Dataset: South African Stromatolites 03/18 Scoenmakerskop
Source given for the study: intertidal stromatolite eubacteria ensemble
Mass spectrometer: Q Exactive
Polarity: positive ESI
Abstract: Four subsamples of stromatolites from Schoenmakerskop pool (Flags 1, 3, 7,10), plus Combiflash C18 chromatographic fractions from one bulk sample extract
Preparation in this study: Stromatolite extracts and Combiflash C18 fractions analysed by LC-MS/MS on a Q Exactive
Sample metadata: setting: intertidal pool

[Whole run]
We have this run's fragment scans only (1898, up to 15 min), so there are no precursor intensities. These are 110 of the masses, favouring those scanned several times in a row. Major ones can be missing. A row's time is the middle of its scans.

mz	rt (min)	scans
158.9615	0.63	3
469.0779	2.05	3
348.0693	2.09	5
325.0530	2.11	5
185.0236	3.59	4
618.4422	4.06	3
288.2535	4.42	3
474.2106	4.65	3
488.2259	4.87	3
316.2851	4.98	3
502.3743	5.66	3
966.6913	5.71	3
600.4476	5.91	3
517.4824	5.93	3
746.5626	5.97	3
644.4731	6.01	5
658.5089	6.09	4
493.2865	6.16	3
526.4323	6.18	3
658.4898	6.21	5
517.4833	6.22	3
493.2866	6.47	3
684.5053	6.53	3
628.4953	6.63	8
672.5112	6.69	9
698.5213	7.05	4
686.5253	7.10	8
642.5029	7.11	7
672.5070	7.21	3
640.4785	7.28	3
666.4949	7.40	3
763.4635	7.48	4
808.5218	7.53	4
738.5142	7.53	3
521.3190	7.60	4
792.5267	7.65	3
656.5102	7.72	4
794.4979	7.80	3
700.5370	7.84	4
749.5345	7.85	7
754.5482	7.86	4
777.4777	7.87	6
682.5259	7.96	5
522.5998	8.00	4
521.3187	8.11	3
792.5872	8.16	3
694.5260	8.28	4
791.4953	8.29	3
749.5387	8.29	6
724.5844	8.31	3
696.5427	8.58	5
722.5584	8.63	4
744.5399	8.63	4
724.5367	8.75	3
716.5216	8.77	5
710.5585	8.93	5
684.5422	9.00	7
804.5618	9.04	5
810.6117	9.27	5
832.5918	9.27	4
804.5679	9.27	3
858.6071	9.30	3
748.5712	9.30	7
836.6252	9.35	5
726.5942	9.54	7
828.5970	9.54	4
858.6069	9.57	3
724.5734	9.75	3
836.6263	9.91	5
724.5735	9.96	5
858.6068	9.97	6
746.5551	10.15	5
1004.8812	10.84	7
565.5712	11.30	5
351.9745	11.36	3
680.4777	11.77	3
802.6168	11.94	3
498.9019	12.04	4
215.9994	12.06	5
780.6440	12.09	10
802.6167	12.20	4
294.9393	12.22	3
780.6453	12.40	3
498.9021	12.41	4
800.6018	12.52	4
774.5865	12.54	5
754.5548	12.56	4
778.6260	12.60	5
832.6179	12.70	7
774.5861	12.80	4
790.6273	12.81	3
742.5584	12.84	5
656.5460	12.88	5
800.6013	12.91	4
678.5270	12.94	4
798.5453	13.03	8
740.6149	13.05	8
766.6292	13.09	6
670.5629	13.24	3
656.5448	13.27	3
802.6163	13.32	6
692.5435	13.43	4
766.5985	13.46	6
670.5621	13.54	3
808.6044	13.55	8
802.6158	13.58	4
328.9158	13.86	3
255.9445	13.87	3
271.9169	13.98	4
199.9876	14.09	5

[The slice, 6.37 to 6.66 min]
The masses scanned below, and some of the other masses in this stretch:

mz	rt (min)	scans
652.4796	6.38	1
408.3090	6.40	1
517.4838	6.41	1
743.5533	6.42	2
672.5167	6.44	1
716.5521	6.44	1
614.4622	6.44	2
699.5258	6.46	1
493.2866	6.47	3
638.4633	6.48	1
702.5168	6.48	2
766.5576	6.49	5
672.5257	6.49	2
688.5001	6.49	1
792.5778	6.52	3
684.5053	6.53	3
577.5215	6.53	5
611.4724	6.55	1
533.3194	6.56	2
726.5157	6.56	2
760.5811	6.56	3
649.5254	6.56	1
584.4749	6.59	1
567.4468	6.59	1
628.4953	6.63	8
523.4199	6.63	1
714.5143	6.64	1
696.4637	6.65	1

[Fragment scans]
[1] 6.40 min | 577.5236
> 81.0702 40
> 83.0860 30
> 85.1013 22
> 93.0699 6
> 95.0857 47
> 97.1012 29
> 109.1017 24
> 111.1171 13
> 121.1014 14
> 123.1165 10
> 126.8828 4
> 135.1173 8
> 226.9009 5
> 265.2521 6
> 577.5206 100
By mass alone: 135.1173 C10H15+, 123.1165 C9H15+, 121.1014 C9H13+, 111.1171 C8H15+, 109.1017 C8H13+, 97.1012 C7H13+, 95.0857 C7H11+, 93.0699 C7H9+, 85.1013 C6H13+, 83.0860 C6H11+, 81.0702 C6H9+. Formula: undetermined. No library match.

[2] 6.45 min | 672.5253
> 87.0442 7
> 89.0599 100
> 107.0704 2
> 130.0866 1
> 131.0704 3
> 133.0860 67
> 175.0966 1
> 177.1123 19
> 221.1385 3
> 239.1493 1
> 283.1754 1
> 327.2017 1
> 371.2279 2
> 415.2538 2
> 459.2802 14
Likely formula C34H70O11 ([M+NH4]+, ion C34H74NO11+). Class: Organooxygen compounds.
Peaks: 459.2802 C20H43O11+; 177.1123 C8H17O4+; 133.0860 C6H13O3+; 89.0599 C4H9O2+; 87.0442 C4H7O2+
Candidates for C34H70O11 [M+NH4]+, with the chance of each: CCCCCCCCCCCCCCOCCOCCOCCOCCOCCOCCOCCOCCOCCOCCO (0.28); CCCCCCCCCCCCC(C)OCCOCCOCCOCCOCCOCCOCCOCCOCCOCCO (in silico) (0.05); none of these (0.67)

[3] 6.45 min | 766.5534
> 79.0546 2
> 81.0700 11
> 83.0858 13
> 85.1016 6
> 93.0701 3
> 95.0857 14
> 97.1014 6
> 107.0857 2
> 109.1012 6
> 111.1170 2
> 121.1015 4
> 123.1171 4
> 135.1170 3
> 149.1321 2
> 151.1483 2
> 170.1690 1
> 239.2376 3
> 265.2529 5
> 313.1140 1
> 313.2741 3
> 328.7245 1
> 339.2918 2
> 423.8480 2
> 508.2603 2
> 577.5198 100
By mass alone: 109.1012 C8H13+, 97.1014 C7H13+, 95.0857 C7H11+, 85.1016 C6H13+, 83.0858 C6H11+, 81.0700 C6H9+. Formula: undetermined. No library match.

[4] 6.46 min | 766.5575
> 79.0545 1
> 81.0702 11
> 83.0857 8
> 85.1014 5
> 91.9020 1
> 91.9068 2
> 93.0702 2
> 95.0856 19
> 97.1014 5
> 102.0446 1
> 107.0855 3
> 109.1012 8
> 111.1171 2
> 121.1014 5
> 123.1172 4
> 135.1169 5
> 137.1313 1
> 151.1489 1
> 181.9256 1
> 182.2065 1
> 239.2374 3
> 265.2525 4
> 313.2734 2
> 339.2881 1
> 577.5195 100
PG 34:1, C40H77O10P, [M+NH4]+; phosphatidylglycerol (or its isomer BMP) by its class-specific fragments.
Peaks: 577.5195 C37H69O4+; 265.2525 C18H33O+; 135.1169 C10H15+; 123.1172 C9H15+; 121.1014 C9H13+; 109.1012 C8H13+; 97.1014 C7H13+; 95.0856 C7H11+; 85.1014 C6H13+; 83.0857 C6H11+; 81.0702 C6H9+

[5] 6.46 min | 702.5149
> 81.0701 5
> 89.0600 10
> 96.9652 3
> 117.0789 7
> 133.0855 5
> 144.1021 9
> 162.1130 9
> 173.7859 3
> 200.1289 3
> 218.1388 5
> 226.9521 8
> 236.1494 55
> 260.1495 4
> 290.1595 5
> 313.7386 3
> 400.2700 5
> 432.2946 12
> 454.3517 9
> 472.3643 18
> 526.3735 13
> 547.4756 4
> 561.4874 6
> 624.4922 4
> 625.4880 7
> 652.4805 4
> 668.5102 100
Ranked ion formulas (unconfirmed): C38H72NO10+ 0.77. If C38H72NO10+: peaks explained: 652.4805 C37H66NO8+, 625.4880 C33H69O10+, 561.4874 C36H65O4+, 526.3735 C29H52NO7+, 472.3643 C26H50NO6+, 454.3517 C26H48NO5+, 432.2946 C22H42NO7+, 400.2700 C21H38NO6+, 290.1595 C13H24NO6+, 260.1495 C12H22NO5+, 236.1494 C10H22NO5+, 218.1388 C10H20NO4+, 162.1130 C7H16NO3+, 144.1021 C7H14NO2+, 81.0701 C6H9+. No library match.

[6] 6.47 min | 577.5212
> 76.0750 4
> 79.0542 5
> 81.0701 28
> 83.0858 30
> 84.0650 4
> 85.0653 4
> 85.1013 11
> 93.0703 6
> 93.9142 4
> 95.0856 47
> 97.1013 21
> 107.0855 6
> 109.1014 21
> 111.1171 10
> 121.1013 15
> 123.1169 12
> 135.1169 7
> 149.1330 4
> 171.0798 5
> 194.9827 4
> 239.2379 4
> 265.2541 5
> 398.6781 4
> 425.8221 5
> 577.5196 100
The ion is C37H69O4+. Class: Glycerolipids.
Peaks: 577.5196 precursor; 265.2541 C18H33O+; 239.2379 C16H31O+; 171.0798 C12H11O+; 149.1330 C11H17+; 135.1169 C10H15+; 123.1169 C9H15+; 121.1013 C9H13+; 111.1171 C8H15+; 109.1014 C8H13+; 107.0855 C8H11+; 97.1013 C7H13+; 95.0856 C7H11+; 93.0703 C7H9+; 85.1013 C6H13+; 85.0653 C5H9O+; 83.0858 C6H11+; 81.0701 C6H9+; 79.0542 C6H7+

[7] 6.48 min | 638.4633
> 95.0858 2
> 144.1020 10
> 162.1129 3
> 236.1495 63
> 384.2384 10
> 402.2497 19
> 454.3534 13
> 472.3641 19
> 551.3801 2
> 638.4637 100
Ranked ion formulas (unconfirmed): C36H64NO8+ 0.87. If C36H64NO8+: assigned ions: 472.3641 C26H50NO6+, 454.3534 C26H48NO5+, 402.2497 C20H36NO7+, 384.2384 C20H34NO6+, 236.1495 C10H22NO5+, 162.1129 C7H16NO3+, 144.1020 C7H14NO2+. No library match.

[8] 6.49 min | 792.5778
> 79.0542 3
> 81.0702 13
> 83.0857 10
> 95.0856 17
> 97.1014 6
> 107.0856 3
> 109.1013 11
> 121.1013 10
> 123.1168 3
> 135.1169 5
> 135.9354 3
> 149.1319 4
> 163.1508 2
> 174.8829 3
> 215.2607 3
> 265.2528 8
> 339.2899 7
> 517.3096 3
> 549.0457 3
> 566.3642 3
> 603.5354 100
phosphatidylglycerol (or its isomer BMP); PG 36:2; C42H79O10P; [M+NH4]+.
Peaks: 603.5354 C39H71O4+; 339.2899 C21H39O3+; 265.2528 C18H33O+; 135.1169 C10H15+; 121.1013 C9H13+; 109.1013 C8H13+; 97.1014 C7H13+; 95.0856 C7H11+; 83.0857 C6H11+; 81.0702 C6H9+

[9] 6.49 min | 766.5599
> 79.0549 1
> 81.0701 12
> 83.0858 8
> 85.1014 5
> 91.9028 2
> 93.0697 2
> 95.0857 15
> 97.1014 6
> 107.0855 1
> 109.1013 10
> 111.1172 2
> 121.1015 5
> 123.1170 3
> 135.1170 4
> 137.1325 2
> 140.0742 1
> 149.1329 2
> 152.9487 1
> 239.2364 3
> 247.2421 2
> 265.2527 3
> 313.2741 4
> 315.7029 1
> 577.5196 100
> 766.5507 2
Lipid: PG 34:1 (C40H77O10P, [M+NH4]+).
Peaks: 577.5196 C37H69O4+; 313.2741 C19H37O3+; 135.1170 C10H15+; 121.1015 C9H13+; 109.1013 C8H13+; 97.1014 C7H13+; 95.0857 C7H11+; 85.1014 C6H13+; 83.0858 C6H11+; 81.0701 C6H9+

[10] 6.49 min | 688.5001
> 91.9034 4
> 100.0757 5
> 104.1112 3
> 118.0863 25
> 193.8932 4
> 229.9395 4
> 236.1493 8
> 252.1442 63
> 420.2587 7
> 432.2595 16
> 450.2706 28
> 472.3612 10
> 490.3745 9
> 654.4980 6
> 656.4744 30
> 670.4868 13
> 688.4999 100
Formula C37H69NO10 ([M+H]+), rings plus double bonds: 4. No structure assigned.
Peaks: 688.4999 precursor; 656.4744 C36H66NO9+ (loss of CH4O); 490.3745 C26H52NO7+ (loss of C11H18O3); 450.2706 C21H40NO9+; 432.2595 C21H38NO8+; 420.2587 C20H38NO8+; 252.1442 C10H22NO6+; 236.1493 C10H22NO5+; 118.0863 C5H12NO2+; 100.0757 C5H10NO+

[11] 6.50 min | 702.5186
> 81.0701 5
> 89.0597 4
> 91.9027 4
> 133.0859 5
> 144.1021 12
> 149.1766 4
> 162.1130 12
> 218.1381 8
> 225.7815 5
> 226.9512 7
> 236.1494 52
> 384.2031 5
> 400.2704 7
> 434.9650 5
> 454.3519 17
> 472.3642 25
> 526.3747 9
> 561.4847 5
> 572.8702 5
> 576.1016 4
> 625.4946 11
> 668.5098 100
By mass alone: 162.1130 C7H16NO3+, 144.1021 C7H14NO2+, 133.0859 C6H13O3+. Ranked ion formulas (unconfirmed): C38H72NO10+ 0.11. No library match.

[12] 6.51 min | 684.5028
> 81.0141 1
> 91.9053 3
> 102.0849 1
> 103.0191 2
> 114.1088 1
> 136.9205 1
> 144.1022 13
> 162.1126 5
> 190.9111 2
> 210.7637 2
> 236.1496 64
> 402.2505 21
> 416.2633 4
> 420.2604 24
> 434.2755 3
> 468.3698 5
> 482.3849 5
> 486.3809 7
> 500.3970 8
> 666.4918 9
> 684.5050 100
Neutral losses: H2O to 666.4918. Ranked ion formulas (unconfirmed): C38H70NO9+ 0.69. The first would be C38H69NO9 as [M+H]+. If C38H70NO9+: fragments: 500.3970 C28H54NO6+, 486.3809 C27H52NO6+, 482.3849 C28H52NO5+, 468.3698 C27H50NO5+, 434.2755 C21H40NO8+, 420.2604 C20H38NO8+, 416.2633 C21H38NO7+, 402.2505 C20H36NO7+, 236.1496 C10H22NO5+, 162.1126 C7H16NO3+, 144.1022 C7H14NO2+. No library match.

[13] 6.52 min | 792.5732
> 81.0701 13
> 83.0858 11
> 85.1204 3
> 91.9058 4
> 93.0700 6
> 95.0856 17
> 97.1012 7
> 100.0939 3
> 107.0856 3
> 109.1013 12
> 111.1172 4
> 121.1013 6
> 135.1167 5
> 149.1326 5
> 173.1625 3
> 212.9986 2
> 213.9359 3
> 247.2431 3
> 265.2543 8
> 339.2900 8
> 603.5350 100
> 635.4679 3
Lipid: PG 36:2 (C42H79O10P, [M+NH4]+).
Peaks: 603.5350 C39H71O4+; 339.2900 C21H39O3+; 149.1326 C11H17+; 135.1167 C10H15+; 121.1013 C9H13+; 109.1013 C8H13+; 97.1012 C7H13+; 95.0856 C7H11+; 93.0700 C7H9+; 83.0858 C6H11+; 81.0701 C6H9+

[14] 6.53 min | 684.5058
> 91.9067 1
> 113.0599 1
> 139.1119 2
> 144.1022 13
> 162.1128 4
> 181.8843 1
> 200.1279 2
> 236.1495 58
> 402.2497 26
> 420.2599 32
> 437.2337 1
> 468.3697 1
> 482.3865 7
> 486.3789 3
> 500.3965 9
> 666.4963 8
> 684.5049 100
Formula only (level 4): C38H69NO9, [M+H]+.
Peaks: 684.5049 precursor; 666.4963 C38H68NO8+ (loss of H2O); 500.3965 C28H54NO6+ (loss of C10H16O3); 486.3789 C27H52NO6+ (loss of C11H18O3); 482.3865 C28H52NO5+; 420.2599 C20H38NO8+; 402.2497 C20H36NO7+; 236.1495 C10H22NO5+; 162.1128 C7H16NO3+; 144.1022 C7H14NO2+

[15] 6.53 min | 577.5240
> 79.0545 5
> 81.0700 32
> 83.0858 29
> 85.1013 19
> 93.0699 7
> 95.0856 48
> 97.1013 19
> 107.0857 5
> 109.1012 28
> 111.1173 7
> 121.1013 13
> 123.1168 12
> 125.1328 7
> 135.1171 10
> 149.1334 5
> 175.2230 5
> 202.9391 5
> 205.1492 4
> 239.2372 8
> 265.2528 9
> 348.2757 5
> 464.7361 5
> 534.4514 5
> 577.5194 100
By mass alone: 149.1334 C11H17+, 135.1171 C10H15+, 125.1328 C9H17+, 123.1168 C9H15+, 121.1013 C9H13+, 111.1173 C8H15+, 109.1012 C8H13+, 107.0857 C8H11+, 97.1013 C7H13+, 95.0856 C7H11+, 93.0699 C7H9+, 85.1013 C6H13+, 83.0858 C6H11+, 81.0700 C6H9+, 79.0545 C6H7+. Formula: undetermined. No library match.

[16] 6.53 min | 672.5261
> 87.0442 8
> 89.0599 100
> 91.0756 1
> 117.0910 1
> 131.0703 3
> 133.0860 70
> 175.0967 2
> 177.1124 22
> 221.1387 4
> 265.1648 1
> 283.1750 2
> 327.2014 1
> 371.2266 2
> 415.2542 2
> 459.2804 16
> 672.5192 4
Likely formula C34H70O11 ([M+NH4]+, ion C34H74NO11+). Class: Organooxygen compounds.
Peaks: 672.5192 precursor; 459.2804 C20H43O11+; 177.1124 C8H17O4+; 133.0860 C6H13O3+; 89.0599 C4H9O2+; 87.0442 C4H7O2+
Candidates for C34H70O11 [M+NH4]+, with the chance of each: CCCCCCCCCCCCCCOCCOCCOCCOCCOCCOCCOCCOCCOCCOCCO (0.28); CCCCCCCCCCCCC(C)OCCOCCOCCOCCOCCOCCOCCOCCOCCOCCO (in silico) (0.05); none of these (0.67)

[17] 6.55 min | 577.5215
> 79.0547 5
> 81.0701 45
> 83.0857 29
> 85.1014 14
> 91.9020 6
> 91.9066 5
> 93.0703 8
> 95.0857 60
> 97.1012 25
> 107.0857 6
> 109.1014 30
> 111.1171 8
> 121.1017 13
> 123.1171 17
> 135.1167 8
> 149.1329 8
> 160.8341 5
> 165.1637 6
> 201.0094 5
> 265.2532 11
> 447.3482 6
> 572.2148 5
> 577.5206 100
The ion is C37H69O4+. Class: Glycerolipids.
Peaks: 577.5206 precursor; 265.2532 C18H33O+; 165.1637 C12H21+; 149.1329 C11H17+; 135.1167 C10H15+; 123.1171 C9H15+; 121.1017 C9H13+; 111.1171 C8H15+; 109.1014 C8H13+; 107.0857 C8H11+; 97.1012 C7H13+; 95.0857 C7H11+; 93.0703 C7H9+; 85.1014 C6H13+; 83.0857 C6H11+; 81.0701 C6H9+; 79.0547 C6H7+

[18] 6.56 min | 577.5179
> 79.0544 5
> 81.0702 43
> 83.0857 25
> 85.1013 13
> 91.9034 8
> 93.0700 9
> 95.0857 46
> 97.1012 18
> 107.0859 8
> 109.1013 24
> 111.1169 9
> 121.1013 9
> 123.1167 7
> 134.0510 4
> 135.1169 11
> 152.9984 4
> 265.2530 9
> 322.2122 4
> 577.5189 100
The ion is C37H69O4+. Class: Glycerolipids.
Peaks: 577.5189 precursor; 265.2530 C18H33O+; 135.1169 C10H15+; 123.1167 C9H15+; 121.1013 C9H13+; 111.1169 C8H15+; 109.1013 C8H13+; 107.0859 C8H11+; 97.1012 C7H13+; 95.0857 C7H11+; 93.0700 C7H9+; 85.1013 C6H13+; 83.0857 C6H11+; 81.0702 C6H9+; 79.0544 C6H7+

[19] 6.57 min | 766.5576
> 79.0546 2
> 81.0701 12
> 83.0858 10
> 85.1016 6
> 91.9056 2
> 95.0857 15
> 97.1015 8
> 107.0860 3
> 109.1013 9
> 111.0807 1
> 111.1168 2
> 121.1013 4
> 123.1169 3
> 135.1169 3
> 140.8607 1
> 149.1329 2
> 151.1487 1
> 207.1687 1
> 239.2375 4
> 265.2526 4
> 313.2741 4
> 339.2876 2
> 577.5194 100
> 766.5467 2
PG 34:1, C40H77O10P, [M+NH4]+; phosphatidylglycerol (or its isomer BMP) by its class-specific fragments.
Peaks: 577.5194 C37H69O4+; 265.2526 C18H33O+; 109.1013 C8H13+; 97.1015 C7H13+; 95.0857 C7H11+; 85.1016 C6H13+; 83.0858 C6H11+; 81.0701 C6H9+

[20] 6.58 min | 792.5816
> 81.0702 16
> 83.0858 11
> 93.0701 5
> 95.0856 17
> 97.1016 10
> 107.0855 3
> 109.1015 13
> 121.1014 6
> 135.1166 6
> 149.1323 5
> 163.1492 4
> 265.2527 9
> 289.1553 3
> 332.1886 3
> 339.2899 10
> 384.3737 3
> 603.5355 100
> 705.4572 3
By mass alone: 135.1166 C10H15+, 121.1014 C9H13+, 109.1015 C8H13+, 97.1016 C7H13+, 95.0856 C7H11+, 83.0858 C6H11+, 81.0702 C6H9+. Formula: undetermined. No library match.

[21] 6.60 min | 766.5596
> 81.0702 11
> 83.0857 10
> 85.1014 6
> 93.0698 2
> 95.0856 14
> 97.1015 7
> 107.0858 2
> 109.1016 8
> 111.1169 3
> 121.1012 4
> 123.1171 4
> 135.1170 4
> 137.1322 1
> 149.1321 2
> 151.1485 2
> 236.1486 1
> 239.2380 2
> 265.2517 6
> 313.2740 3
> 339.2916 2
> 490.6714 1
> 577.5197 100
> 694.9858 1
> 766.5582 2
Level 3: PG 34:1 | C40H77O10P | [M+NH4]+.
Peaks: 766.5582 precursor; 577.5197 C37H69O4+; 135.1170 C10H15+; 121.1012 C9H13+; 109.1016 C8H13+; 97.1015 C7H13+; 95.0856 C7H11+; 85.1014 C6H13+; 83.0857 C6H11+; 81.0702 C6H9+

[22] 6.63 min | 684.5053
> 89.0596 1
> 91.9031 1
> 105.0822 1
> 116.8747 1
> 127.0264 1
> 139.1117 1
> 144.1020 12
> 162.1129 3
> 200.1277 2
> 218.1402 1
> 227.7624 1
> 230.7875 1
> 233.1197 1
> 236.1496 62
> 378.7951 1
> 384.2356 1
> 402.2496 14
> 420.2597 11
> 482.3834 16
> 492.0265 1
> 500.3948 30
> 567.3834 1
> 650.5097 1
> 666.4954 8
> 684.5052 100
Best formula C38H69NO9 as [M+H]+; not identified further.
Peaks: 684.5052 precursor; 666.4954 C38H68NO8+ (loss of H2O); 500.3948 C28H54NO6+ (loss of C10H16O3); 482.3834 C28H52NO5+; 420.2597 C20H38NO8+; 402.2496 C20H36NO7+; 236.1496 C10H22NO5+; 162.1129 C7H16NO3+; 144.1020 C7H14NO2+

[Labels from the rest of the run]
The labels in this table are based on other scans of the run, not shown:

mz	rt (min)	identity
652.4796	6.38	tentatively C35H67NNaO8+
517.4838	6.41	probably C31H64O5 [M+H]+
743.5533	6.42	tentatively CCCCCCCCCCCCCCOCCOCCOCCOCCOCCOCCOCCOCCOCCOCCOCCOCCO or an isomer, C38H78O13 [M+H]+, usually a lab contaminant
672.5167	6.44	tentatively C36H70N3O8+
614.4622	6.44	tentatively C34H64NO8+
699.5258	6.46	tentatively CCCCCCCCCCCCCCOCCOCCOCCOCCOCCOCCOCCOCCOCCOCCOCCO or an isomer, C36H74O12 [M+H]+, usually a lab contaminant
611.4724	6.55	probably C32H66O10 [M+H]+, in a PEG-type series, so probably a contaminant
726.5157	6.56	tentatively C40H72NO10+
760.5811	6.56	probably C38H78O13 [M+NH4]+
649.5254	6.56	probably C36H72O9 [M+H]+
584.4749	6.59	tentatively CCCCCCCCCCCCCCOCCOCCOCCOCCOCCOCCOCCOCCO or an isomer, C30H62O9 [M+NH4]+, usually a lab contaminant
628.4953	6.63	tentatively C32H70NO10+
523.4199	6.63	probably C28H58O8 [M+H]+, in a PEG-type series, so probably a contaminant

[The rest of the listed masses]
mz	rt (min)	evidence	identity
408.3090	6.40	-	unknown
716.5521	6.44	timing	probably [M+NH4]+ of the molecule that gives 699.5258 (C36H74O12), usually a lab contaminant
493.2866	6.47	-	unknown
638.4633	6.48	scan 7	unknown
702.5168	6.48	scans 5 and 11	unknown
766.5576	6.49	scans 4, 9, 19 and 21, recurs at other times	PG 34:1 or its isomer BMP, C40H77O10P [M+NH4]+ (perhaps background, or a peak's tail)
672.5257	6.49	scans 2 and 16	probably C34H70O11 [M+NH4]+
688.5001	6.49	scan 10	probably C37H69NO10 [M+H]+
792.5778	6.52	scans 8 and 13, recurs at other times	PG 36:2 or its isomer BMP, C42H79O10P [M+NH4]+ (perhaps background, or a peak's tail)
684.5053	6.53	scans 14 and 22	probably C38H69NO9 [M+H]+
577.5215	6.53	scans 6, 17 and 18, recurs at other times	C37H69O4+ (perhaps background, or a peak's tail)
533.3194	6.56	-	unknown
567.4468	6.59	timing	probably [M+H]+ of the molecule that gives 584.4749 (tentatively CCCCCCCCCCCCCCOCCOCCOCCOCCOCCOCCOCCOCCO or an isomer), usually a lab contaminant
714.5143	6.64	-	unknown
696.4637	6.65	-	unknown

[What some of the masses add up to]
- At 6.46 min, 2 masses probably come from one molecule, tentatively CCCCCCCCCCCCCCOCCOCCOCCOCCOCCOCCOCCOCCOCCOCCOCCO or an isomer (C36H74O12), usually a lab contaminant: 699.5258 [M+H]+ and 716.5521 [M+NH4]+.
- At 6.59 min, 2 masses probably come from one molecule, tentatively CCCCCCCCCCCCCCOCCOCCOCCOCCOCCOCCOCCOCCO or an isomer (C30H62O9), usually a lab contaminant: 584.4749 [M+NH4]+ and 567.4468 [M+H]+.